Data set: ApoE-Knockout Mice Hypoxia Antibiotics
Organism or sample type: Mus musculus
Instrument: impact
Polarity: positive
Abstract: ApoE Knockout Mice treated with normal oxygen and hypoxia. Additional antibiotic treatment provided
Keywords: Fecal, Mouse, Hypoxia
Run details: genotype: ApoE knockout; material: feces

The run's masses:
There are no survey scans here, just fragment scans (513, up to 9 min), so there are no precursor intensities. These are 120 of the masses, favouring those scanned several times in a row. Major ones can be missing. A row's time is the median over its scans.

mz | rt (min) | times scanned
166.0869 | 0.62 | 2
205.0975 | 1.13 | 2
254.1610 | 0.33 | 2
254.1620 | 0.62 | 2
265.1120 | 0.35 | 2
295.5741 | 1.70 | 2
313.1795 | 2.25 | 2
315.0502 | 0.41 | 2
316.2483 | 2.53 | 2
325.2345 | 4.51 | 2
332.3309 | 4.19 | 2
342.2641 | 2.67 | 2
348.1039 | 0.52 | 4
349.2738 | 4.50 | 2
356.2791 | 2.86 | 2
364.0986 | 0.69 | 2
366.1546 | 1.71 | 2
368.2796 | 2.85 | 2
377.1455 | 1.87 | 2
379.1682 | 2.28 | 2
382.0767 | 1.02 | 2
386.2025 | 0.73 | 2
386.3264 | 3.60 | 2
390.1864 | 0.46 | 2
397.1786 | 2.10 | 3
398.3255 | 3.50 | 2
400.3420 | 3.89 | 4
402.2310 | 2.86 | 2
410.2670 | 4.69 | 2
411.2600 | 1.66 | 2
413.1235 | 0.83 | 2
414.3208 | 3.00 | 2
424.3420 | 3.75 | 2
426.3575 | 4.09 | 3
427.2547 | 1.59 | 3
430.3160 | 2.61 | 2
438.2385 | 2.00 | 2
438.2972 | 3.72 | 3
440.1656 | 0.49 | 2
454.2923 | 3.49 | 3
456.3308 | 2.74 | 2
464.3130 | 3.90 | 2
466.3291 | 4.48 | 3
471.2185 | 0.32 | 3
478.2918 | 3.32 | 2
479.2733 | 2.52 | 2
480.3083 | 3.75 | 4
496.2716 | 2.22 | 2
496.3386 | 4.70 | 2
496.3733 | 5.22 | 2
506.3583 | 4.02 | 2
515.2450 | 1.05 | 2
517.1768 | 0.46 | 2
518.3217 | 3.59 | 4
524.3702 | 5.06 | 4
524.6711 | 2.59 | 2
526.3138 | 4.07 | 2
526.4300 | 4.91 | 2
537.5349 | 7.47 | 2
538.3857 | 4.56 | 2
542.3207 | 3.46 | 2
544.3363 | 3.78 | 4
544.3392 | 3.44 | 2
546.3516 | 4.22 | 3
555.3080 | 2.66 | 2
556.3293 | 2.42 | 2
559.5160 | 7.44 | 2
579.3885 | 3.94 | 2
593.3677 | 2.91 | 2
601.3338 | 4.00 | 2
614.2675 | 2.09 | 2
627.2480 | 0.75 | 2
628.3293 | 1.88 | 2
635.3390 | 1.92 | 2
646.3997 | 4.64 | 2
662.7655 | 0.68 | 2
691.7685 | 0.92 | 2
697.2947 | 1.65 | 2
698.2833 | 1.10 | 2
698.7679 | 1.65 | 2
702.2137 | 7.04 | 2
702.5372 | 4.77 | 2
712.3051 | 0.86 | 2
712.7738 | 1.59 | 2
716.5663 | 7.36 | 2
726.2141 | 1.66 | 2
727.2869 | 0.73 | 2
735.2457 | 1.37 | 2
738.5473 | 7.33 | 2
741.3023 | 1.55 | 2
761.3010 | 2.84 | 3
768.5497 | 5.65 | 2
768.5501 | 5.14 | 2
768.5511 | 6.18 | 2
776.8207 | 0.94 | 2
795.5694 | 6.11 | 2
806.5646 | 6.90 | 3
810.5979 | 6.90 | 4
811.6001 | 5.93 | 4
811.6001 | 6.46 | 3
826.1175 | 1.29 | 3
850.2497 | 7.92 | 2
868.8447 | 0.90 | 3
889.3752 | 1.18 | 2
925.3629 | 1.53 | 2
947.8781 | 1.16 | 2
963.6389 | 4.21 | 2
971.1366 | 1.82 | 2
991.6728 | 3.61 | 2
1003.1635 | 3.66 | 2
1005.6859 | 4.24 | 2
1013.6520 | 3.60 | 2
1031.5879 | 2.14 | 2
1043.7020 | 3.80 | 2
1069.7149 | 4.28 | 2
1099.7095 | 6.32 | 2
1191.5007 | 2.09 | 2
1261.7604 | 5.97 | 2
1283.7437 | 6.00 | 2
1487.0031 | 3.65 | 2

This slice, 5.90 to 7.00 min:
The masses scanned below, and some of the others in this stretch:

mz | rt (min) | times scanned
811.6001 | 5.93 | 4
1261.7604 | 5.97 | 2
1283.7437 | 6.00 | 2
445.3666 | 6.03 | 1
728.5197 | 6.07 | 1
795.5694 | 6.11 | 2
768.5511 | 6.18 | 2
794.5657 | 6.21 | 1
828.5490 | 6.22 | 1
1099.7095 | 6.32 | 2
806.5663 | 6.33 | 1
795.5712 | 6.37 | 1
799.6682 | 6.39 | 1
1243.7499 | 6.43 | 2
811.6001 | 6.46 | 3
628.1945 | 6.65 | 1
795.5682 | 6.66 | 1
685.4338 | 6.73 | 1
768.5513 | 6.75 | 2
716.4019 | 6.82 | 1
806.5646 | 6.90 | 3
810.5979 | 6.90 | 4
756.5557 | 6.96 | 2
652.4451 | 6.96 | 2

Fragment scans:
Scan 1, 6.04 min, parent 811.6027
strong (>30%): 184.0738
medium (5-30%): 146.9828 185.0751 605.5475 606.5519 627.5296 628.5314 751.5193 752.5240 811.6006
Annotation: Probably PC 38:4, C46H84NO8P, as [M+H]+. The selected precursor is its M+1 isotope peak.

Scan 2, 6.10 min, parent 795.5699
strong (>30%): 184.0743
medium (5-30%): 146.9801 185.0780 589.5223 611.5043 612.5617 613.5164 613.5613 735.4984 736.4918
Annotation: Best ion formula, uncertain: C45H81NO8P+.

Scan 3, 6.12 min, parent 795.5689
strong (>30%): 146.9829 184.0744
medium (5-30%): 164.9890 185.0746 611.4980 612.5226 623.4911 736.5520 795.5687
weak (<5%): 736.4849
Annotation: Best ion formula, uncertain: C45H81NO8P+.

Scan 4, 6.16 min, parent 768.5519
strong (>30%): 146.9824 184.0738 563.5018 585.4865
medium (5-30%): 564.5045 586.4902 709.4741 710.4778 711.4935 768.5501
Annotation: Best ion formula, uncertain: C43H79NO8P+.
Assigned peaks:
184.0738 = C5H15NO4P+
563.5018 = C36H67O4+
585.4865 = C38H65O4+
710.4778 = C39H69NO8P+
711.4935 = C40H72O8P+
768.5501 = C43H79NO8P+ precursor

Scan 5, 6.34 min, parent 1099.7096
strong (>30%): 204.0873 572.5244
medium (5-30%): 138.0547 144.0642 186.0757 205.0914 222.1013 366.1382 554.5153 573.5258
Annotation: Ion C54H103N2O20+, likely [M+H]+ of C54H102N2O20; structure open.
Assigned peaks:
138.0547 = C7H8NO2+
186.0757 = C8H12NO4+
204.0873 = C8H14NO5+
366.1382 = C14H24NO10+

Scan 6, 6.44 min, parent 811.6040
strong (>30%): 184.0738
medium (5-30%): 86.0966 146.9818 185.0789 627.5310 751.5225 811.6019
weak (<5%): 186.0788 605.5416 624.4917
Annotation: Probably PC 38:4, C46H84NO8P, as [M+H]+. The selected precursor is its M+1 isotope peak.

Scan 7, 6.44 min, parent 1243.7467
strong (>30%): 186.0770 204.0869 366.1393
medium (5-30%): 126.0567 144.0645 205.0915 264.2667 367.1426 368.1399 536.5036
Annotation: Tentatively iGb4Cer t18:0/16:1, CCCCCCC=CCCCCCCCC(=O)NC(COC1OC(CO)C(OC2OC(CO)C(O)C(OC3OC(CO)C(O)C(OC4OC(CO)C(O)C(O)C4NC(C)=O)C3O)C2O)C(O)C1O)C(O)C(O)CCCCCCCCCCCCCC or a related isomer (C60H110N2O24, [M+H]+). Class: Sphingolipids. This scan alone may not settle the call.
Assigned peaks:
144.0645 = C6H10NO3+
186.0770 = C8H12NO4+
204.0869 = C8H14NO5+
366.1393 = C14H24NO10+

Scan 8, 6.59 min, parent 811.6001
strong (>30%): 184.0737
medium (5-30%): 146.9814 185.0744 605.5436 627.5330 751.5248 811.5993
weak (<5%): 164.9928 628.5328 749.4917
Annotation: Tentatively the lipid PC 38:4 (C46H84NO8P, [M+H]+). The selected precursor is its M+1 isotope peak.

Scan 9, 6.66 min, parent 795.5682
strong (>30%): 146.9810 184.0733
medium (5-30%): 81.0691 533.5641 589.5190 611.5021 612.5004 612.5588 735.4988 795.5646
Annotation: Best ion formula, uncertain: C45H81NO8P+.

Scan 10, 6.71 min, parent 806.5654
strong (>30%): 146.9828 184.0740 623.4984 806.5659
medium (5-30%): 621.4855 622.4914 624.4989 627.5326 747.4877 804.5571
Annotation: Ion C46H81NO8P+, likely [M+H]+ of C46H80NO8P; structure open. Class: Glycerophospholipids. This scan alone may not settle the call.
Assigned peaks:
184.0740 = C5H15NO4P+
627.5326 = C41H71O4+
806.5659 = C46H81NO8P+ precursor

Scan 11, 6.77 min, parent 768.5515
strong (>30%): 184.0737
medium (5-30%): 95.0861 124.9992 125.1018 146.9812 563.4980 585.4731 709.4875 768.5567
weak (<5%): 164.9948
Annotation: Ion C43H79NO8P+, likely [M+H]+ of C43H78NO8P; structure open. Class: Glycerophospholipids.
Assigned peaks:
95.0861 = C7H11+
124.9992 = C2H6O4P+
164.9948 = C4H6O5P+
184.0737 = C5H15NO4P+
768.5567 = C43H79NO8P+ precursor

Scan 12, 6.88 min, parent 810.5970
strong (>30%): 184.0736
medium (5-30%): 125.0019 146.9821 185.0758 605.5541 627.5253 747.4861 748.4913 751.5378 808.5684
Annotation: Ion C46H85NO8P+, likely [M+H]+ of C46H84NO8P; structure open. Class: Glycerophospholipids.
Assigned peaks:
184.0736 = C5H15NO4P+

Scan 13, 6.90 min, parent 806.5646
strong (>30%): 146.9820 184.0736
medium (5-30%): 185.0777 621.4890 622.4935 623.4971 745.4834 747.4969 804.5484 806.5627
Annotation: Ion C46H81NO8P+, likely [M+H]+ of C46H80NO8P; structure open.
Assigned peaks:
184.0736 = C5H15NO4P+
747.4969 = C43H72O8P+
806.5627 = C46H81NO8P+ precursor

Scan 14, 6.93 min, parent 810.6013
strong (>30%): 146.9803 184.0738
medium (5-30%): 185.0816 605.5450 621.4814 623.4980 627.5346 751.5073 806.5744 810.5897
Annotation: Ion C46H85NO8P+, likely [M+H]+ of C46H84NO8P; structure open. Class: Glycerophospholipids.
Assigned peaks:
184.0738 = C5H15NO4P+
185.0816 = C9H13O4+
621.4814 = C34H70O7P+
623.4980 = C34H72O7P+
627.5346 = C41H71O4+

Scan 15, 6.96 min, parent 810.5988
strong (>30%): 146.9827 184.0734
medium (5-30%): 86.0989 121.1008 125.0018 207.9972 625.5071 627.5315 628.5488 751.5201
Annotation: Probably PC 38:4, C46H84NO8P, as [M+H]+.
Assigned peaks:
121.1008 = C9H13+
184.0734 = C5H15NO4P+
627.5315 = C41H71O4+

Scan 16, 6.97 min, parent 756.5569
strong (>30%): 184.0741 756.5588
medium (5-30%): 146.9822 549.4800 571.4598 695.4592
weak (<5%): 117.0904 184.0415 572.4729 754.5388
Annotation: Tentatively the lipid PC 34:3 (C42H78NO8P, [M+H]+).
Assigned peaks:
117.0904 = C6H13O2+
184.0741 = C5H15NO4P+
756.5588 = C42H79NO8P+ precursor

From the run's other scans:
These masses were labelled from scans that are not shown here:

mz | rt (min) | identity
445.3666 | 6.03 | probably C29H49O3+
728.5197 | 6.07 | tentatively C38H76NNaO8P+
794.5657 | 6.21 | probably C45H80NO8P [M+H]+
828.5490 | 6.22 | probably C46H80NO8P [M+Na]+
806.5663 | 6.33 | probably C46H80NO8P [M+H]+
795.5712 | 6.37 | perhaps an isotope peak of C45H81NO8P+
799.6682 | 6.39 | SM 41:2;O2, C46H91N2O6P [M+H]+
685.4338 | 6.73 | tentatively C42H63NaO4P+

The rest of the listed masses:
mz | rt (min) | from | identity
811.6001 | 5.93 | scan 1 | perhaps an isotope peak of C46H85NO8P+
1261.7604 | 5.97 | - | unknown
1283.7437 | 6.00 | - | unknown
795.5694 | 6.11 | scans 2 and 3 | perhaps an isotope peak of C45H81NO8P+
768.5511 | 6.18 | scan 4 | tentatively C43H79NO8P+
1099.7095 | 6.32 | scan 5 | probably C54H102N2O20 [M+H]+
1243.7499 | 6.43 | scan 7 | tentatively iGb4Cer t18:0/16:1 or an isomer, C60H110N2O24 [M+H]+
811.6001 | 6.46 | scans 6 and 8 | perhaps an isotope peak of C46H85NO8P+
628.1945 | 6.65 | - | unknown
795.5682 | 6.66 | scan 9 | perhaps an isotope peak of C45H81NO8P+
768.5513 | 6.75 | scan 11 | probably C43H78NO8P [M+H]+
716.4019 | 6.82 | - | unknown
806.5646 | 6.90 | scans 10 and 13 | probably C46H80NO8P [M+H]+
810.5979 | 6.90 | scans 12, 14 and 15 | likely PC 38:4, C46H84NO8P [M+H]+
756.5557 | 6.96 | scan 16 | tentatively PC 34:3, C42H78NO8P [M+H]+
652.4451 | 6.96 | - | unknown